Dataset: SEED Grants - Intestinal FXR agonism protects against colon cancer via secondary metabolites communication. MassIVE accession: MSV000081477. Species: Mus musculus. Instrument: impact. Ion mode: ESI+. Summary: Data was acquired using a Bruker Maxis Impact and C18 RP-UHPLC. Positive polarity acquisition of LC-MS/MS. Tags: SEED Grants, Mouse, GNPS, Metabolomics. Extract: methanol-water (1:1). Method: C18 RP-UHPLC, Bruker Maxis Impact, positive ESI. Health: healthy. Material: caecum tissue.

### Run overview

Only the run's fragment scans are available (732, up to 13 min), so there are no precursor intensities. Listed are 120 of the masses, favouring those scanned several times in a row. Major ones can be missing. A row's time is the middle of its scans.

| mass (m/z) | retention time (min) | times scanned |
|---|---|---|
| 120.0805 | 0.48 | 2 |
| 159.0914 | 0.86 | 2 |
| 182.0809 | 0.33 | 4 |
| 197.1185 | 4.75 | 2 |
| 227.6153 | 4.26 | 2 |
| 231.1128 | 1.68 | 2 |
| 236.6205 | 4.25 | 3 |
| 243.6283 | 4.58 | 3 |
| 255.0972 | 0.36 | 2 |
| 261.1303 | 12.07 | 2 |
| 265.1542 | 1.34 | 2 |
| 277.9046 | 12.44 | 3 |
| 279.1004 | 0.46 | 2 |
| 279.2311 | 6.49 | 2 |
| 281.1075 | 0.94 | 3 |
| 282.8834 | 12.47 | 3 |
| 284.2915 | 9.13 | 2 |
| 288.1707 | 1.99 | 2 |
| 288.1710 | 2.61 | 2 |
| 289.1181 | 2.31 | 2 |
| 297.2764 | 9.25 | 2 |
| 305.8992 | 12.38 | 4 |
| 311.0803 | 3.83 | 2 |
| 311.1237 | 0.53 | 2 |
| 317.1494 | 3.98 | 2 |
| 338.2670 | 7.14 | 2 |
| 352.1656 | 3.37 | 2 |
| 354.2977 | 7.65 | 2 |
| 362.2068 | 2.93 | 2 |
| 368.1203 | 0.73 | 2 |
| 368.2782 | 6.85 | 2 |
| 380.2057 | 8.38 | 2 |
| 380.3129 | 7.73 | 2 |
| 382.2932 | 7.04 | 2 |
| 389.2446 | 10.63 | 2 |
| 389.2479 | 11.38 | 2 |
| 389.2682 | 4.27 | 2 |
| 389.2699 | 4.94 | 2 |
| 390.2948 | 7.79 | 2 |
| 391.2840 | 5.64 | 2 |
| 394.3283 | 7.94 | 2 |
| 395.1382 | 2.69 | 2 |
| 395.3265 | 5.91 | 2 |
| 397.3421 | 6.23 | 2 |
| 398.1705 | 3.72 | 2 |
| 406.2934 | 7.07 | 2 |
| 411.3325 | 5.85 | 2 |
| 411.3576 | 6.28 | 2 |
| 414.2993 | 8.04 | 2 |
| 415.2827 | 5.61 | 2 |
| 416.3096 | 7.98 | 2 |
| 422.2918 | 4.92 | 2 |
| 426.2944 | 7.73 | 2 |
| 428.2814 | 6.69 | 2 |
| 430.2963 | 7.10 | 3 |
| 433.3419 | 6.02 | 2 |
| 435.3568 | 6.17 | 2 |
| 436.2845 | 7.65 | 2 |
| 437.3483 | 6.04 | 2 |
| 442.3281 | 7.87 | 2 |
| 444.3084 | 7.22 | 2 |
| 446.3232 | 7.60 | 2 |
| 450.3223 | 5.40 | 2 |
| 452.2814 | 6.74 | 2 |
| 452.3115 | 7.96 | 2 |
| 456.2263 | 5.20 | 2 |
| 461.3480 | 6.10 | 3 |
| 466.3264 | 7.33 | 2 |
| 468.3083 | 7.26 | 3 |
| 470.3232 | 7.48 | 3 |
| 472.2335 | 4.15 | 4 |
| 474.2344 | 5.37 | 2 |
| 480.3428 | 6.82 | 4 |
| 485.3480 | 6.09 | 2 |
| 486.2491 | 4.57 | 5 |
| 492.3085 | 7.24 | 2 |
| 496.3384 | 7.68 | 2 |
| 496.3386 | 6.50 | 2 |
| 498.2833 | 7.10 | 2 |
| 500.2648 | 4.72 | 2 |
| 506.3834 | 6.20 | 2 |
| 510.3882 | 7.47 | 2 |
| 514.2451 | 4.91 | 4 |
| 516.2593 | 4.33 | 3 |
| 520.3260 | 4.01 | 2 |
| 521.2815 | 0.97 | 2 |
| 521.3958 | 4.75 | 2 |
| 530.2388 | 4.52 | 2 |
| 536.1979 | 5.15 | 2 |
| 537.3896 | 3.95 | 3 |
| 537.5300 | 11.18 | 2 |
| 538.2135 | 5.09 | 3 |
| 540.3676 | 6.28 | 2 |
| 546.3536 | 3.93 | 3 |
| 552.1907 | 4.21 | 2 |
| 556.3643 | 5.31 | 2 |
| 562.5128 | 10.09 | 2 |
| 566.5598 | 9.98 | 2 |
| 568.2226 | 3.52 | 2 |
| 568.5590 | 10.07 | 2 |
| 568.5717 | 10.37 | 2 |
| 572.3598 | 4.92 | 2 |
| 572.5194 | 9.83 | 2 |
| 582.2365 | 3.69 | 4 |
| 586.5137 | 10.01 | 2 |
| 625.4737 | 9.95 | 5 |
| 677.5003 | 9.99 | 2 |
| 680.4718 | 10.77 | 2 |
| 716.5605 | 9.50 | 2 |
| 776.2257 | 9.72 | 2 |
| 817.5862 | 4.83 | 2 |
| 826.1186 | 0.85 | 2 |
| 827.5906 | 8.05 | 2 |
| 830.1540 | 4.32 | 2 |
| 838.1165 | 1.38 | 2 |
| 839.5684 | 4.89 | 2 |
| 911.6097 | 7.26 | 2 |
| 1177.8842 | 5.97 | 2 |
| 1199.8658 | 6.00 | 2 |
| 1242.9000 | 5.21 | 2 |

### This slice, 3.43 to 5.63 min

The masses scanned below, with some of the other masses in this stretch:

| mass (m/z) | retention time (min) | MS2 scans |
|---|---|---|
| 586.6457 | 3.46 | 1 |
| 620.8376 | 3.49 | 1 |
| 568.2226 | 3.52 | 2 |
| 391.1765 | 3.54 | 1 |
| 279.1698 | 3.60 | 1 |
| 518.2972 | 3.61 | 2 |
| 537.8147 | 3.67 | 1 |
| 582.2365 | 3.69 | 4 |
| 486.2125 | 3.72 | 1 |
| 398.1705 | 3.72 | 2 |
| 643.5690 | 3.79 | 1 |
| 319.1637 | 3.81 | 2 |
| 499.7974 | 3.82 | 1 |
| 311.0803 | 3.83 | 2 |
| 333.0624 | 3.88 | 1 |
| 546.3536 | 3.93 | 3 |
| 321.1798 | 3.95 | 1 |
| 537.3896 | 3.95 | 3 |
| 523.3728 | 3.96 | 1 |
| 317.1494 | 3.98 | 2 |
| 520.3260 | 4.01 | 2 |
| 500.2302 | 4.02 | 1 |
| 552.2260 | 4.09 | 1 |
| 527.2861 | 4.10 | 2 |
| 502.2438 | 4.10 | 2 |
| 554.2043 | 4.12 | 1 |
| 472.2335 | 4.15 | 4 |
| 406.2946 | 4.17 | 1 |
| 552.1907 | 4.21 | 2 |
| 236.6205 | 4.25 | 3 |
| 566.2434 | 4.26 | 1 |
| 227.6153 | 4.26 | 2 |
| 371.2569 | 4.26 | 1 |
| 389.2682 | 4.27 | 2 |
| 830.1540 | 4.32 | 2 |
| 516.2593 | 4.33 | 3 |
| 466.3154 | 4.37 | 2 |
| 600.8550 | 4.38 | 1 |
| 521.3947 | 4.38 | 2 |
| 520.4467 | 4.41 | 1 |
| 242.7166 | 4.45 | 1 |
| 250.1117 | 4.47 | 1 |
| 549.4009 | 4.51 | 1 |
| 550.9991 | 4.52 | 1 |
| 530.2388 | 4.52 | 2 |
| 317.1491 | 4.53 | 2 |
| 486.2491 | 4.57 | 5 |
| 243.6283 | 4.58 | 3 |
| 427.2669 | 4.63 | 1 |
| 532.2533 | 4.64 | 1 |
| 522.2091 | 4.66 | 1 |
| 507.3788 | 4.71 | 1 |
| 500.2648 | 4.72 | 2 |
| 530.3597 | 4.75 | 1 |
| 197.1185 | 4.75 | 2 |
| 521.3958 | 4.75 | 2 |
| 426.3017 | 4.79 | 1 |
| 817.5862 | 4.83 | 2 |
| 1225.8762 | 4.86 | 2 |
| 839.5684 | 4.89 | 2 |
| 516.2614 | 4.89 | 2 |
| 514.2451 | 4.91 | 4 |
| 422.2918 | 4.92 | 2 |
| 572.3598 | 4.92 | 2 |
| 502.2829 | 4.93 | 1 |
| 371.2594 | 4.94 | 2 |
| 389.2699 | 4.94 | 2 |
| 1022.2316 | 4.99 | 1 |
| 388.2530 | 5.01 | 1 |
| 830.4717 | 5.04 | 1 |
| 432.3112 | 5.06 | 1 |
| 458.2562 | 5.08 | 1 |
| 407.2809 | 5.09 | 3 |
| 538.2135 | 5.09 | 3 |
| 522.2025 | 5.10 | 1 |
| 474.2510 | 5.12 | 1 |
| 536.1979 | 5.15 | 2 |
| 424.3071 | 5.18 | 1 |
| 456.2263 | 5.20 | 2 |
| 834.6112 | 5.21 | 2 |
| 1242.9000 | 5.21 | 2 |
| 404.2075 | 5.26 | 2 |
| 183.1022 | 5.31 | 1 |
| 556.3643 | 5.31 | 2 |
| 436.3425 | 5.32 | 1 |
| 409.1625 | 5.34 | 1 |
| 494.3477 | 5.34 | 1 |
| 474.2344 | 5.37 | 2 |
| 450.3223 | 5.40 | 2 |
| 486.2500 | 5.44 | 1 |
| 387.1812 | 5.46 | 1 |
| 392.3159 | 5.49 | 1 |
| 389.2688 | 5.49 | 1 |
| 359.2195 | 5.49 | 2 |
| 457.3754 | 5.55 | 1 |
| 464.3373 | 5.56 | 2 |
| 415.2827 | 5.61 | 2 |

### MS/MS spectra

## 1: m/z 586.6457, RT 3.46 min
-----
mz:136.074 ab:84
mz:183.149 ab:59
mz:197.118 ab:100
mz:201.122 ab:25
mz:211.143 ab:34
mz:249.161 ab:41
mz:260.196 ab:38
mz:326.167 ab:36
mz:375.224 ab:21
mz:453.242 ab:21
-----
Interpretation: Unassigned.

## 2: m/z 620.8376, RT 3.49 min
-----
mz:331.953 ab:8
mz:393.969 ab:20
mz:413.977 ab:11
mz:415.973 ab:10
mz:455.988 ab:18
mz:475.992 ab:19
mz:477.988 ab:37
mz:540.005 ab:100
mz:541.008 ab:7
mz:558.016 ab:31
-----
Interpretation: Likely inorganic or metal-containing ion.

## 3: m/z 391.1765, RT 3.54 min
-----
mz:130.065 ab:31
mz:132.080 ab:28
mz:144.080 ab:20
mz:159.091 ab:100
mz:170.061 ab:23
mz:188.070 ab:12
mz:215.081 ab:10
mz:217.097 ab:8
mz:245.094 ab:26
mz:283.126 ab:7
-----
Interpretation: Level 2: H-trp-trp-oh | C22H22N4O3 | [M+H]+ | NC(Cc1c[nH]c2ccccc12)C(=O)NC(Cc1c[nH]c2ccccc12)C(=O)O.
Fragment ions:
217.097 C12H13N2O2+
215.081 C12H11N2O2+
188.070 C11H10NO2+
170.061 C11H8NO+
159.091 C10H11N2+ tryptophan immonium
144.080 C10H10N+
132.080 C9H10N+
130.065 C9H8N+ indolylmethyl (quinolinium)

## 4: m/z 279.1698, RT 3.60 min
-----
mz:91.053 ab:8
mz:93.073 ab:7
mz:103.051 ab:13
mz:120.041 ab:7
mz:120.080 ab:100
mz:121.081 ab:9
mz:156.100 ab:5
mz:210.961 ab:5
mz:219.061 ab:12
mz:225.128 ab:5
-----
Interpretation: Ion C15H23N2O3+, likely [M+H]+ of C15H22N2O3; structure open. Likely class: Carboxylic acids and derivatives.
Fragment ions:
156.100 C8H14NO2+
120.080 C8H10N+
103.051 C3H7N2O2+
91.053 C7H7+

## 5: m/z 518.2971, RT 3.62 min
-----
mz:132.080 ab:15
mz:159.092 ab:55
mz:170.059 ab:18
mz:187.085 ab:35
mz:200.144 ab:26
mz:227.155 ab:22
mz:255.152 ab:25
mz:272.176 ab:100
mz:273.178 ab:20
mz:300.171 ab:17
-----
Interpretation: Ion C26H40N5O6+, likely [M+H]+ of C26H39N5O6; structure open.
Fragment ions:
300.171 C17H22N3O2+
272.176 C16H22N3O+
255.152 C9H23N2O6+
227.155 C15H19N2+
200.144 C14H18N+
187.085 C11H11N2O+
170.059 C11H8NO+
159.092 C10H11N2+
132.080 C9H10N+

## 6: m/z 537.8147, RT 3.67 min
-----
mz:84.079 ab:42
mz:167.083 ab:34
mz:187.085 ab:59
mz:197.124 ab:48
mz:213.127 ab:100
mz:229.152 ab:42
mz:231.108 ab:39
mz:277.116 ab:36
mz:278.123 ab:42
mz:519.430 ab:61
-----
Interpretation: Fragments with one fitting formula: 84.079 C5H10N+. Commonly read as 84.079 (lysine or pipecolate immonium), though other structures fit.

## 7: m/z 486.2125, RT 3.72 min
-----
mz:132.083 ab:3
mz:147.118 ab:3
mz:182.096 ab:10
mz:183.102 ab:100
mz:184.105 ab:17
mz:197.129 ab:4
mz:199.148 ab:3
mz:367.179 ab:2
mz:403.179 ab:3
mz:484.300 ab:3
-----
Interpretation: Tentative formulas, best first: C21H37NNaO8S+, score 0.09.

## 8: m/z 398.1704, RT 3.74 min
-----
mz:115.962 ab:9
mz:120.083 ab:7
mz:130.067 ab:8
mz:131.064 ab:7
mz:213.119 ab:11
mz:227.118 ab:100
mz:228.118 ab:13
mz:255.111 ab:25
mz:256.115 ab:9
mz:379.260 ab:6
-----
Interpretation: Ion C21H24N3O5+, likely [M+H]+ of C21H23N3O5; structure open. Likely class: Carboxylic acids and derivatives. This scan alone may not settle the call.
Fragment ions:
255.111 C15H15N2O2+
227.118 C14H15N2O+

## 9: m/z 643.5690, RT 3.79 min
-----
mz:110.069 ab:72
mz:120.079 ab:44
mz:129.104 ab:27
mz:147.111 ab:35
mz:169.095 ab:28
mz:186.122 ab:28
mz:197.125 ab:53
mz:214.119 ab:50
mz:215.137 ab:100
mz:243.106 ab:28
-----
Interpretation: Fragments with one fitting formula: 147.111 C6H15N2O2+, 129.104 C6H13N2O+.

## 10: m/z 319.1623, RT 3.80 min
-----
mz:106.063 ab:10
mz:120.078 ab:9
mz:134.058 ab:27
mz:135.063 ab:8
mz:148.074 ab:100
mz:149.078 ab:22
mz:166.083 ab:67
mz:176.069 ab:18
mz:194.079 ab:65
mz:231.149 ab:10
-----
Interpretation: Ion C17H23N2O4+, likely [M+H]+ of C17H22N2O4; structure open.
Fragment ions:
231.149 C14H19N2O+ loss of C3H4O3
194.079 C10H12NO3+
176.069 C10H10NO2+
148.074 C9H10NO+
134.058 C8H8NO+
106.063 C7H8N+

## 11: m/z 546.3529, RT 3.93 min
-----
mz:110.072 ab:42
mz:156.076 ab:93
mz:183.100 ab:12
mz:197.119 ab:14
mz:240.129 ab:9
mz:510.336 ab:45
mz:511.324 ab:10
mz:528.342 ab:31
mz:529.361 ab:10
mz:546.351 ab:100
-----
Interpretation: Ion C30H48N3O6+, likely [M+H]+ of C30H47N3O6; structure open.
Chance of each structure for C30H47N3O6 [M+H]+:
CC(CCC(=O)O)C1CCC2C3C(O)CC4CC(NC(Cc5cnc[nH]5)C(=O)O)CCC4(C)C3CC(O)C12C 0.27
His-bMCA, CC(CCC(=O)NC(Cc1cnc[nH]1)C(=O)O)C1CCC2C3C(O)C(O)C4CC(O)CCC4(C)C3CCC12C (in silico) 0.06
something else 0.67
Fragment ions:
546.351 C30H48N3O6+ precursor
528.342 C30H46N3O5+ loss of H2O
510.336 C30H44N3O4+ loss of 2 H2O
183.100 C10H15O3+
156.076 C6H10N3O2+
110.072 C5H8N3+

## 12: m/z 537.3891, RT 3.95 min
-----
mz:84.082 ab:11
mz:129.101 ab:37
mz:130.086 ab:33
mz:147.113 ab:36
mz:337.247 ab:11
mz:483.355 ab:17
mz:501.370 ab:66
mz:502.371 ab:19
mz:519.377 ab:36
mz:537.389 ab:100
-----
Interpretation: Ion C30H53N2O6+, likely [M+H]+ of C30H52N2O6; structure open. Likely class: Steroids and steroid derivatives.
Fragment ions:
537.389 C30H53N2O6+ precursor
519.377 C30H51N2O5+ loss of H2O
501.370 C30H49N2O4+ loss of 2 H2O
483.355 C30H47N2O3+ loss of 3 H2O
337.247 C19H33N2O3+
147.113 C6H15N2O2+
130.086 C6H12NO2+
129.101 C6H13N2O+
84.082 C5H10N+

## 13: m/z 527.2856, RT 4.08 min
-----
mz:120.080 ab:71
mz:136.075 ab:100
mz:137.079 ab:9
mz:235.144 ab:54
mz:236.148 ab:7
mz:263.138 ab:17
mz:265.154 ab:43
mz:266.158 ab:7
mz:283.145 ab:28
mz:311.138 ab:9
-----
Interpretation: Ion C28H39N4O6+, likely [M+H]+ of C28H38N4O6; structure open. Likely class: Polypeptides.
Chance of each structure for C28H38N4O6 [M+H]+:
CC(C)C(N)C(=O)NC(Cc1ccc(O)cc1)C(=O)NC(Cc1ccccc1)C(=O)NC(C(=O)O)C(C)C (in silico) 0.19
something else 0.81
Fragment ions:
265.154 C14H21N2O3+
263.138 C14H19N2O3+
235.144 C13H19N2O2+
136.075 C8H10NO+
120.080 C8H10N+

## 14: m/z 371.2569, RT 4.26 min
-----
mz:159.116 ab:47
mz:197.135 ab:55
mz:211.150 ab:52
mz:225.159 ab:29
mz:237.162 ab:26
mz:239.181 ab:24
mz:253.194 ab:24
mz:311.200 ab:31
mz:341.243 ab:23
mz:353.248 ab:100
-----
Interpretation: The ion is C24H35O3+.
Fragment ions:
353.248 C24H33O2+ loss of H2O
341.243 C23H33O2+ loss of CH2O
311.200 C21H27O2+ loss of C3H8O
253.194 C19H25+
239.181 C18H23+
237.162 C18H21+
159.116 C12H15+

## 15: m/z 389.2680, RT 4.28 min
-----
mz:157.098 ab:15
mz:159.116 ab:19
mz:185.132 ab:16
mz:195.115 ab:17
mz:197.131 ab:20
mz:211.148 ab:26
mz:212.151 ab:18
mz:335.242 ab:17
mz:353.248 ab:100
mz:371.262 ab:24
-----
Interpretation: The ion is C24H37O4+. Likely class: Steroids and steroid derivatives.
Fragment ions:
353.248 C24H33O2+ loss of 2 H2O
211.148 C16H19+
197.131 C15H17+
195.115 C15H15+
185.132 C14H17+
159.116 C12H15+

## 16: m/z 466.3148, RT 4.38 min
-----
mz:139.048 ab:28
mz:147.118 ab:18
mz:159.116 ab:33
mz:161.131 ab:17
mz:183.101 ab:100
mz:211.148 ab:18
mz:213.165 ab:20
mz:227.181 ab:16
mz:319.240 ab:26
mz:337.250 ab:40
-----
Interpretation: [M+H]+ of C26H43NO6; probably glycohyocholic acid, CC(CCC(=O)NCC(=O)O)C1CCC2C3C(O)C(O)C4CC(O)CCC4(C)C3CCC12C or a near isomer. Likely class: Steroids and steroid derivatives.
Chance of each structure for C26H43NO6 [M+H]+:
glycohyocholic acid, CC(CCC(=O)NCC(=O)O)C1CCC2C3C(O)C(O)C4CC(O)CCC4(C)C3CCC12C 0.23
CC(CCC(=O)NCC(=O)O)C1CCC2C3(O)CCC4CC(O)CCC4(C)C3CC(O)C12C 0.09
something else 0.68
Fragment ions:
337.250 C24H33O+
319.240 C24H31+
227.181 C17H23+
213.165 C16H21+
211.148 C16H19+
183.101 C10H15O3+
161.131 C12H17+
159.116 C12H15+
147.118 C11H15+

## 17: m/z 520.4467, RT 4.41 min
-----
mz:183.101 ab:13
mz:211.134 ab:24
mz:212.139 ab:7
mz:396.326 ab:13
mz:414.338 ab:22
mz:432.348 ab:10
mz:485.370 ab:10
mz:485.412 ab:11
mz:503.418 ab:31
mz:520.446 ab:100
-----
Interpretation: Ion C31H58N3O3+, likely [M+H]+ of C31H57N3O3; structure open. Likely class: Steroids and steroid derivatives.
Chance of each structure for C31H57N3O3 [M+H]+:
CC(CCC(=O)NCCCNCCCCN)C1CCC2C3CC(O)C4CC(O)CCC4(C)C3CCC12C (in silico) 0.07
CC(CCC(=O)NCCCCNCCCN)C1CCC2C3CCC4CC(O)CCC4(C)C3CC(O)C12C (in silico) 0.05
something else 0.88
Fragment ions:
520.446 C31H58N3O3+ precursor
503.418 C31H55N2O3+ loss of NH3
485.412 C31H53N2O2+ loss of H2O + NH3
432.348 C27H46NO3+ loss of C4H12N2
211.134 C12H19O3+
183.101 C10H15O3+

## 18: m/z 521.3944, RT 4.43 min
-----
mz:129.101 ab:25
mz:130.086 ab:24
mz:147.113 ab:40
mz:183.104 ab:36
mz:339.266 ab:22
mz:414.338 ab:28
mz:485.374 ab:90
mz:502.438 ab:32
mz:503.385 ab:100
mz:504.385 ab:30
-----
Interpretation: Ion C30H53N2O5+, likely [M+H]+ of C30H52N2O5; structure open. Likely class: Steroids and steroid derivatives.
Chance of each structure for C30H52N2O5 [M+H]+:
CC(CCC(=O)NC(CCCCN)C(=O)O)C1CCC2C3C(O)CC4CCCCC4(C)C3CC(O)C12C (in silico) 0.14
Lys-DCA, CC(CCC(=O)NC(CCCCN)C(=O)O)C1CCC2C3CCC4CC(O)CCC4(C)C3CC(O)C12C 0.07
CC(CCC(=O)NCCCCC(N)C(=O)O)C1CCC2C3C(O)CC4CC(O)CCC4(C)C3CCC12C (in silico) 0.05
something else 0.74
Fragment ions:
503.385 C30H51N2O4+ loss of H2O
485.374 C30H49N2O3+ loss of 2 H2O
414.338 C27H44NO2+
339.266 C19H35N2O3+
147.113 C6H15N2O2+
130.086 C6H12NO2+
129.101 C6H13N2O+

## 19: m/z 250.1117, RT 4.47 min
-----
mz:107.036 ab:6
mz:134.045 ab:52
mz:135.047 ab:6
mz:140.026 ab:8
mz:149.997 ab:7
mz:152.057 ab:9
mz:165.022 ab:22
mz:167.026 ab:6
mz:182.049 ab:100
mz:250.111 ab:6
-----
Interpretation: Ion C11H16N5S+, likely [M+H]+ of C11H15N5S; structure open. Likely class: Imidazopyrimidines.
Chance of each structure for C11H15N5S [M+H]+:
N-(3-methylbut-2-enyl)-2-methylsulfanyl-7H-purin-6-amine, CSc1nc(NCC=C(C)C)c2[nH]cnc2n1 0.34
something else 0.66
Fragment ions:
250.111 C11H16N5S+ precursor
182.049 C6H8N5S+ loss of C5H8
165.022 C6H5N4S+ loss of C5H11N
140.026 C5H6N3S+
134.045 C5H4N5+
107.036 C4H3N4+

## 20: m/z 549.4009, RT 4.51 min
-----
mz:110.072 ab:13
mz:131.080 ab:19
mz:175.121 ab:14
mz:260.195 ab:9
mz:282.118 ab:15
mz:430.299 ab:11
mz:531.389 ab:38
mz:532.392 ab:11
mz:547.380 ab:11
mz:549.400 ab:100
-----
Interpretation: Losses from the precursor: H2O to 531.389. Fragments with one fitting formula: 131.080 C5H11N2O2+. Tentative formulas, best first: C30H53N4O5+, score 0.09.

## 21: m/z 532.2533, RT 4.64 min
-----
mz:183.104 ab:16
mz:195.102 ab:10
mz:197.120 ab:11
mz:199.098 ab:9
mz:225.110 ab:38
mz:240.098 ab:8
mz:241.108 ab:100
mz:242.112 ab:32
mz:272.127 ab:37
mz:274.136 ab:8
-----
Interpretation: Tentative formulas, best first: C28H38NO9+, score 0.32.

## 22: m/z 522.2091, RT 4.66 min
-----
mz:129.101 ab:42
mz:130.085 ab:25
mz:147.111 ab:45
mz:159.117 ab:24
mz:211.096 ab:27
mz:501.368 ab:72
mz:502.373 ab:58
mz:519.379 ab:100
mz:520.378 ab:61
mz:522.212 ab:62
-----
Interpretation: Fragments with one fitting formula: 147.111 C6H15N2O2+.

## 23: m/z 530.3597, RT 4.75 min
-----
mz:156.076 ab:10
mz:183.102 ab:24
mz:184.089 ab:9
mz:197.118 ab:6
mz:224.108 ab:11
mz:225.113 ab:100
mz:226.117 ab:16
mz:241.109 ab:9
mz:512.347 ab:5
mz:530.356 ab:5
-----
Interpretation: Ion C30H48N3O5+, likely [M+H]+ of C30H47N3O5; structure open. Likely class: Steroids and steroid derivatives.
Chance of each structure for C30H47N3O5 [M+H]+:
CC(CCC(=O)O)C1CCC2C3C(O)CC4CC(NC(Cc5cnc[nH]5)C(=O)O)CCC4(C)C3CCC12C 0.07
His-CDCA, CC(CCC(=O)NC(Cc1cnc[nH]1)C(=O)O)C1CCC2C3C(O)CC4CC(O)CCC4(C)C3CCC12C 0.05
something else 0.88
Fragment ions:
530.356 C30H48N3O5+ precursor
512.347 C30H46N3O4+ loss of H2O
225.113 C12H17O4+
224.108 C15H14NO+
197.118 C11H17O3+
183.102 C10H15O3+
156.076 C6H10N3O2+

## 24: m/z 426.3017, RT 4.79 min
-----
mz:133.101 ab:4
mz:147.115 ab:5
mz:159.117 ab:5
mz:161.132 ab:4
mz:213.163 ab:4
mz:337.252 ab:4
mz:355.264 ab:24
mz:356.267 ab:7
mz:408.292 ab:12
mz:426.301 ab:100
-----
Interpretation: Losses from the precursor: H2O to 408.292. Tentative formulas, best first: C27H40NO3+, score 0.56; C24H44NO3S+, score 0.44. Under C27H40NO3+: assigned product ions: 408.292 C27H38NO2+, 355.264 C24H35O2+, 337.252 C24H33O+, 213.163 C16H21+, 161.132 C12H17+, 159.117 C12H15+, 147.115 C11H15+, 133.101 C10H13+. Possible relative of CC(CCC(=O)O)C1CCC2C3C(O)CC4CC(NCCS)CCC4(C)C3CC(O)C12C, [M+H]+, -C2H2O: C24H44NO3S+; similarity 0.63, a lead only.

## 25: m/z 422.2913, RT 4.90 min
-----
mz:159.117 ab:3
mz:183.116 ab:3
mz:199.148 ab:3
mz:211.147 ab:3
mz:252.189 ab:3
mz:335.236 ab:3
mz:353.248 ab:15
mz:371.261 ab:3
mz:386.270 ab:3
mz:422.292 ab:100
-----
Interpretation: Ion formula probably C24H40NO5+. This ion alone may not settle the call.
Fragment ions:
422.292 C24H40NO5+ precursor
386.270 C24H36NO3+ loss of 2 H2O
211.147 C16H19+
199.148 C15H19+
183.116 C14H15+
159.117 C12H15+

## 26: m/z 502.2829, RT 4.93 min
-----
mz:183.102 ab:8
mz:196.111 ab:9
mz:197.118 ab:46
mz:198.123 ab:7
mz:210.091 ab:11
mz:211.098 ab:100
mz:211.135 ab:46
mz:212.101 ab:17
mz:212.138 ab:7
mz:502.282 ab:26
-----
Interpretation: Tentative formulas, best first: C21H44NO12+, score 0.20.

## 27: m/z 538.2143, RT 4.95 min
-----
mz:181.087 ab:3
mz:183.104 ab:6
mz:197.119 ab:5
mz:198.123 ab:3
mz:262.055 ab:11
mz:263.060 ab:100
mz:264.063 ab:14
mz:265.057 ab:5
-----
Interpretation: Tentative formulas, best first: C22H36NO14+, score 0.13.

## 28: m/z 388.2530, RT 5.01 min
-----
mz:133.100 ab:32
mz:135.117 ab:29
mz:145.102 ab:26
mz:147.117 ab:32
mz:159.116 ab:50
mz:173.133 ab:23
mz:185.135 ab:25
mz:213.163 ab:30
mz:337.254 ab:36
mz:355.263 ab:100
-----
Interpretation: Fragments with one fitting formula: 135.117 C10H15+.

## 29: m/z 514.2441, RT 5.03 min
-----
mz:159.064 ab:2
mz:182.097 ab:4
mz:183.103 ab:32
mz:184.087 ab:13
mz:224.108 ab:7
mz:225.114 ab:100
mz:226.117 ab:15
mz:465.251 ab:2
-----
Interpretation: Tentative formulas, best first: C25H40NO8S+, score 0.09.

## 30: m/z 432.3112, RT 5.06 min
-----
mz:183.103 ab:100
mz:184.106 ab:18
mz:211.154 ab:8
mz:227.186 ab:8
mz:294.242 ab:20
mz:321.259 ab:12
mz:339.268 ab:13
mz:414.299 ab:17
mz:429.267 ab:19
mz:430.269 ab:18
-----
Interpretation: Ion formula probably C26H42NO4+.
Fragment ions:
414.299 C26H40NO3+ loss of H2O
339.268 C24H35O+ loss of C2H7NO3
321.259 C24H33+
294.242 C18H32NO2+
183.103 C10H15O3+

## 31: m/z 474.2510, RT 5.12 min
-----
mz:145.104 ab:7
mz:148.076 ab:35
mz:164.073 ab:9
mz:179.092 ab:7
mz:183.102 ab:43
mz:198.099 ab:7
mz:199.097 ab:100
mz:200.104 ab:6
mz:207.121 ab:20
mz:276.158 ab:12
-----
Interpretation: Tentative formulas, best first: C23H40NO7S+, score 0.19.

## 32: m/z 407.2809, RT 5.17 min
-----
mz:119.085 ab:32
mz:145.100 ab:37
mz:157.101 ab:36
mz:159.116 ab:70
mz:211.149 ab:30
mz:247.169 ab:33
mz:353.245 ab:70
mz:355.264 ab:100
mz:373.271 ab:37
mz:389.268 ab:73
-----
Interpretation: Ion formula probably C24H39O5+.
Chance of each structure:
CC(CCC(=O)OO)C1CCC2C3C(O)CC4CC(O)CCC4(C)C3CC(O)C12C as [M+H-H2O]+ 0.09
3beta,7alpha,12alpha-Trihydroxychol-5-en-24-oic Acid, CC(CCC(=O)O)C1CCC2C3C(O)C=C4CC(O)CCC4(C)C3CC(O)C12C as [M+H]+ 0.06
something else 0.85
Fragment ions:
389.268 C24H37O4+ loss of H2O
353.245 C24H33O2+ loss of 3 H2O
247.169 C16H23O2+
211.149 C16H19+
159.116 C12H15+
157.101 C12H13+
145.100 C11H13+
119.085 C9H11+

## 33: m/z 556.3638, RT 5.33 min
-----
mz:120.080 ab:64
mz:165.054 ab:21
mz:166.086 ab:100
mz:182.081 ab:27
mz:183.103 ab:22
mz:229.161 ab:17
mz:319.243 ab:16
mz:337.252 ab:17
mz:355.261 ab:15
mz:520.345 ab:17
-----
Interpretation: Ion C33H50NO6+, likely [M+H]+ of C33H49NO6; structure open. Likely class: Steroids and steroid derivatives.
Chance of each structure for C33H49NO6 [M+H]+:
Tyr-HDCA, CC(CCC(=O)NC(Cc1ccc(O)cc1)C(=O)O)C1CCC2C3CC(O)C4CC(O)CCC4(C)C3CCC12C (in silico) 0.05
Phe-CA, CC(CCC(=O)NC(Cc1ccccc1)C(=O)O)C1CCC2C3C(O)CC4CC(O)CCC4(C)C3CC(O)C12C 0.05
Phe-gMCA, CC(CCC(=O)NC(Cc1ccccc1)C(=O)O)C1CCC2C3C(O)C(O)C4CC(O)CCC4(C)C3CCC12C (in silico) 0.05
something else 0.85
Fragment ions:
520.345 C33H46NO4+ loss of 2 H2O
355.261 C24H35O2+
337.252 C24H33O+
319.243 C24H31+
229.161 C16H21O+
182.081 C9H12NO3+
166.086 C9H12NO2+
165.054 C9H9O3+
120.080 C8H10N+

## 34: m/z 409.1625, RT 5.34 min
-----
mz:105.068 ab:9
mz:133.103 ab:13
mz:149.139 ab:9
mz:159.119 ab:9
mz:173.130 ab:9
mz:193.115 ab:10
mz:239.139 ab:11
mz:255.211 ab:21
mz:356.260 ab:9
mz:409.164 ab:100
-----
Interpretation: Ion formula probably C22H26NaO6+. This scan alone may not settle the call.

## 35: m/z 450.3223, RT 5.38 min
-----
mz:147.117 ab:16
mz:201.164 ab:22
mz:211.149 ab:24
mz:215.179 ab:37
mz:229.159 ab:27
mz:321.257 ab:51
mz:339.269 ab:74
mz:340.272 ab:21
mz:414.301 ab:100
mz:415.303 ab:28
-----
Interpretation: [M+H]+ of C26H43NO5, probably Glycoursodeoxycholic acid, CC(CCC(=O)NCC(=O)O)C1CCC2C3C(O)CC4CC(O)CCC4(C)C3CCC12C. Likely class: Steroids and steroid derivatives.
Chance of each structure for C26H43NO5 [M+H]+:
Glycoursodeoxycholic acid, CC(CCC(=O)NCC(=O)O)C1CCC2C3C(O)CC4CC(O)CCC4(C)C3CCC12C 0.82
glycodeoxycholic acid, CC(CCC(=O)NCC(=O)O)C1CCC2C3CCC4CC(O)CCC4(C)C3CC(O)C12C 0.03
something else 0.15
Fragment ions:
414.301 C26H40NO3+ loss of 2 H2O
339.269 C24H35O+
321.257 C24H33+
229.159 C16H21O+
215.179 C16H23+
211.149 C16H19+
201.164 C15H21+
147.117 C11H15+

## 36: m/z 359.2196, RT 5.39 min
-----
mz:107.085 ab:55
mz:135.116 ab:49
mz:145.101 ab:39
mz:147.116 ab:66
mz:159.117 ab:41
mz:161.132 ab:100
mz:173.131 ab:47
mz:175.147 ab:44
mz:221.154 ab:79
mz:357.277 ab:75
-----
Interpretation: The ion is C20H32NaO4+. This scan alone may not settle the call.
Fragment ions:
221.154 C14H21O2+
161.132 C12H17+
159.117 C12H15+
147.116 C11H15+
145.101 C11H13+
135.116 C10H15+

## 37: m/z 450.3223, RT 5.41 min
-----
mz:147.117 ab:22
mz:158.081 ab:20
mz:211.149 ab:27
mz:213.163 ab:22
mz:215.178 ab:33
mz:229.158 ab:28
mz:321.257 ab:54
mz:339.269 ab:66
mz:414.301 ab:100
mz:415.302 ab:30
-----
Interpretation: [M+H]+ of C26H43NO5, probably Glycoursodeoxycholic acid, CC(CCC(=O)NCC(=O)O)C1CCC2C3C(O)CC4CC(O)CCC4(C)C3CCC12C. Likely class: Steroids and steroid derivatives.
Chance of each structure for C26H43NO5 [M+H]+:
Glycoursodeoxycholic acid, CC(CCC(=O)NCC(=O)O)C1CCC2C3C(O)CC4CC(O)CCC4(C)C3CCC12C 0.82
glycodeoxycholic acid, CC(CCC(=O)NCC(=O)O)C1CCC2C3CCC4CC(O)CCC4(C)C3CC(O)C12C 0.03
something else 0.15
Fragment ions:
414.301 C26H40NO3+ loss of 2 H2O
339.269 C24H35O+
321.257 C24H33+
229.158 C16H21O+
215.178 C16H23+
213.163 C16H21+
211.149 C16H19+
158.081 C7H12NO3+
147.117 C11H15+

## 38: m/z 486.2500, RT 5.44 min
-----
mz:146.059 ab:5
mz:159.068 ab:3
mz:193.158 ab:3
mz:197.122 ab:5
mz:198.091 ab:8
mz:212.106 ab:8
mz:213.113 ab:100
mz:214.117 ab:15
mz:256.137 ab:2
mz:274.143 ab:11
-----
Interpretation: Tentative formulas, best first: C24H40NO7S+, score 0.21.

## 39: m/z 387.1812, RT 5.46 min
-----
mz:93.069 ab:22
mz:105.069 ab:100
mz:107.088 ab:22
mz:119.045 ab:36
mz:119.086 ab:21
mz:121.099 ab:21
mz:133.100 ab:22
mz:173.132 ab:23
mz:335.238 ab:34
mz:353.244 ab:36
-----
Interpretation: Ion formula probably C22H27O6+.
Fragment ions:
173.132 C13H17+
133.100 C10H13+
119.086 C9H11+
105.069 C8H9+
93.069 C7H9+

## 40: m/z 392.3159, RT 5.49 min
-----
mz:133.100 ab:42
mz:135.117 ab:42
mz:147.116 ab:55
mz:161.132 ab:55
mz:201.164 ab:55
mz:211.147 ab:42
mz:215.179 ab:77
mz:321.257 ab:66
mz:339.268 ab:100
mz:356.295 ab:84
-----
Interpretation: Tentatively CC(CCC(N)=O)C1CCC2C3CCC4CC(O)CCC4(C)C3CC(O)C12C or a related isomer (C24H41NO3, [M+H]+). Likely class: Steroids and steroid derivatives.
Chance of each structure for C24H41NO3 [M+H]+:
CC(CCC(N)=O)C1CCC2C3CCC4CC(O)CCC4(C)C3CC(O)C12C 0.38
CC(CCC(N)=O)C1CCC2C3C(O)CC4CC(O)CCC4(C)C3CCC12C 0.11
something else 0.51
Fragment ions:
356.295 C24H38NO+ loss of 2 H2O
339.268 C24H35O+ loss of 2 H2O + NH3
321.257 C24H33+
215.179 C16H23+
211.147 C16H19+
201.164 C15H21+
161.132 C12H17+
147.116 C11H15+
135.117 C10H15+
133.100 C10H13+

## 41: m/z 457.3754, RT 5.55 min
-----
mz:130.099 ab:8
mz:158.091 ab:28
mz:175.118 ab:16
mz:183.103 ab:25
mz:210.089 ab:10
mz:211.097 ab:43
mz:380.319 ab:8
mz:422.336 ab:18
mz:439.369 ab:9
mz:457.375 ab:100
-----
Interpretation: Ion formula probably C24H49N4O4+.
Fragment ions:
457.375 C24H49N4O4+ precursor
422.336 C24H44N3O3+ loss of H2O + NH3
380.319 C23H42NO3+ loss of CH7N3O
175.118 C6H15N4O2+
158.091 C6H12N3O2+

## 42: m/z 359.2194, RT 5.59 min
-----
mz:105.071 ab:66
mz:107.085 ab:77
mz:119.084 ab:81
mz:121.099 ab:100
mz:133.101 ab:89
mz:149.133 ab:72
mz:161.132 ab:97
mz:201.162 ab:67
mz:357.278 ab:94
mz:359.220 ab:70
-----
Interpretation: Fragments with one fitting formula: 149.133 C11H17+.

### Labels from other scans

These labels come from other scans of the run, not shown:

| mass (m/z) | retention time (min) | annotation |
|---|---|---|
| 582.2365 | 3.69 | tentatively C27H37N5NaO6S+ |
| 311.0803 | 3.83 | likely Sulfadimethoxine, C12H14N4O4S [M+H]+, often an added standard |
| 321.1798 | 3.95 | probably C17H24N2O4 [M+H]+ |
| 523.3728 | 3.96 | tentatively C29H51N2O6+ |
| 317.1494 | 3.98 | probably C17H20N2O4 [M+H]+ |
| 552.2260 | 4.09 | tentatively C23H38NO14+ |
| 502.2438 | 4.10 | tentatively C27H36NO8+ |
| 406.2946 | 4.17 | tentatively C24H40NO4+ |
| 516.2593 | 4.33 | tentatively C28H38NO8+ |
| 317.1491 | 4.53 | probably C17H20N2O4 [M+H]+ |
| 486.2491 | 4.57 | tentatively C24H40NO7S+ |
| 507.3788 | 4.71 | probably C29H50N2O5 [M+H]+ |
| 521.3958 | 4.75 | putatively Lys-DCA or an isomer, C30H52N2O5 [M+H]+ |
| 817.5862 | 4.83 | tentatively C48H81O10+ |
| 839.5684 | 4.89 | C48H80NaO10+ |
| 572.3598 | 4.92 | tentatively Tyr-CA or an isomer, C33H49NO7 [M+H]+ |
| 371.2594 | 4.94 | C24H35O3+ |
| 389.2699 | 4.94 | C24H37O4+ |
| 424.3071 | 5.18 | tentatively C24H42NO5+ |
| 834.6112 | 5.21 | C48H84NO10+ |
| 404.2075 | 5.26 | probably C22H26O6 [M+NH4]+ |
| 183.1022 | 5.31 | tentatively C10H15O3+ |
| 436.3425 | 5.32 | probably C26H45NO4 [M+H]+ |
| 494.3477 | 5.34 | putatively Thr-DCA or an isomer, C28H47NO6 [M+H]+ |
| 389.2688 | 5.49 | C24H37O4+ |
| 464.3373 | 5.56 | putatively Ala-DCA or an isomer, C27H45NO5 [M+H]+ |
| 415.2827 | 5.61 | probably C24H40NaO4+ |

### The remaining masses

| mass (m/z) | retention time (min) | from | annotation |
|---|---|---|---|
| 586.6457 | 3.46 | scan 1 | unlabelled |
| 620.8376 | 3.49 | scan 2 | probably an inorganic or metal-containing ion |
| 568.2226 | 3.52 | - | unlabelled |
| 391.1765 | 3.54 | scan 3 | putatively H-trp-trp-oh, C22H22N4O3 [M+H]+ |
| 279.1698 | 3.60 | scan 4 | probably C15H22N2O3 [M+H]+ |
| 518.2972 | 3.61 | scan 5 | probably C26H39N5O6 [M+H]+ |
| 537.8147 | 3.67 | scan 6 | unlabelled |
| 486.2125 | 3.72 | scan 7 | unlabelled |
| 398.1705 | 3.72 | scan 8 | probably C21H23N3O5 [M+H]+ |
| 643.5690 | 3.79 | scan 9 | unlabelled |
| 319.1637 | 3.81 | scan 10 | probably C17H22N2O4 [M+H]+ |
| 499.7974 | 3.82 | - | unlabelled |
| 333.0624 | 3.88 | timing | probably [M+Na]+ of the molecule that gives 311.0803 (likely Sulfadimethoxine), often an added standard |
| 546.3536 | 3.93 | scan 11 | probably C30H47N3O6 [M+H]+ |
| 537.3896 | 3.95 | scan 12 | probably C30H52N2O6 [M+H]+ |
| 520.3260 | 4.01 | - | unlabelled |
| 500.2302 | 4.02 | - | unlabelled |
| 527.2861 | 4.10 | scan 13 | probably C28H38N4O6 [M+H]+ |
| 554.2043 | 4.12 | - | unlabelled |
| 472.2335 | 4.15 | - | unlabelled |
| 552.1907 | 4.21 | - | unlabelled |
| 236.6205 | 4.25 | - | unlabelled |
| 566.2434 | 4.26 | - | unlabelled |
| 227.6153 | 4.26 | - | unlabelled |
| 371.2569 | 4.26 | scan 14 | C24H35O3+ |
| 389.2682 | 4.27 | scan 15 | C24H37O4+ |
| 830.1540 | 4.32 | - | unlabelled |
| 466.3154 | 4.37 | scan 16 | likely glycohyocholic acid or an isomer, C26H43NO6 [M+H]+ |
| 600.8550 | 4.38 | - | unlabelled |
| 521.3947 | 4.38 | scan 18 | probably C30H52N2O5 [M+H]+ |
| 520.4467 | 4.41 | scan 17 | probably C31H57N3O3 [M+H]+ |
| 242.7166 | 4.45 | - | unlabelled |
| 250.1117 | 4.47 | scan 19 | probably C11H15N5S [M+H]+ |
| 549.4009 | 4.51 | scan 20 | unlabelled |
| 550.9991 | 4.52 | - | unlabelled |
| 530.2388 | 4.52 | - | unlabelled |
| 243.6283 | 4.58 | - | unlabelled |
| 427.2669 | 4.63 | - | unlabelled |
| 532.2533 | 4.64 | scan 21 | unlabelled |
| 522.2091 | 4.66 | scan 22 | unlabelled |
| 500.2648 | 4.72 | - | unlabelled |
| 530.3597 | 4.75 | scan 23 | probably C30H47N3O5 [M+H]+ |
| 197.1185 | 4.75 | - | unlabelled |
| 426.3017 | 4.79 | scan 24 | unlabelled |
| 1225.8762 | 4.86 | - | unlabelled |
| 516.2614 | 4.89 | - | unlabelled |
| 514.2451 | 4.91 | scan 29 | unlabelled |
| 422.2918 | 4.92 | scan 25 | tentatively C24H40NO5+ |
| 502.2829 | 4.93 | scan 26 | unlabelled |
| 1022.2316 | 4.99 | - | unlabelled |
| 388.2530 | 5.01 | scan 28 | unlabelled |
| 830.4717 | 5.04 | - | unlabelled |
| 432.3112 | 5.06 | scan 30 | tentatively C26H42NO4+ |
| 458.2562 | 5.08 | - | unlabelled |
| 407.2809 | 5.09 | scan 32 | tentatively C24H39O5+ |
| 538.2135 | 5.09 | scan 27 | unlabelled |
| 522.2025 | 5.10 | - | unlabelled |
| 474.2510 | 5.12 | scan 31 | unlabelled |
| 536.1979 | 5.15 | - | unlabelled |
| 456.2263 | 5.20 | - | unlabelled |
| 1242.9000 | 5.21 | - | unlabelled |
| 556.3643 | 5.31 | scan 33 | probably C33H49NO6 [M+H]+ |
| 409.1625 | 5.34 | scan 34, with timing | probably [M+Na]+ of the molecule that gives 404.2075 (C22H26O6) |
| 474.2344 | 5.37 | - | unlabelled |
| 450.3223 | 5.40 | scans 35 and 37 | likely Glycoursodeoxycholic acid, C26H43NO5 [M+H]+ |
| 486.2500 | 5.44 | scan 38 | unlabelled |
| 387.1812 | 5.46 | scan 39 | tentatively C22H27O6+ |
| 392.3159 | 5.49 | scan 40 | tentatively CC(CCC(N)=O)C1CCC2C3CCC4CC(O)CCC4(C)C3CC(O)C12C or an isomer, C24H41NO3 [M+H]+ |
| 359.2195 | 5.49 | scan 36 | probably C20H32NaO4+ |
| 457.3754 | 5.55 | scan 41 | tentatively C24H49N4O4+ |

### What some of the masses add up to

- At 3.83 min, 2 masses probably come from one molecule, likely Sulfadimethoxine (C12H14N4O4S), often an added standard: 311.0803 [M+H]+ and 333.0624 [M+Na]+.
- At 5.26 min, 2 masses probably come from one molecule, C22H26O6: 404.2075 [M+NH4]+ and 409.1625 [M+Na]+.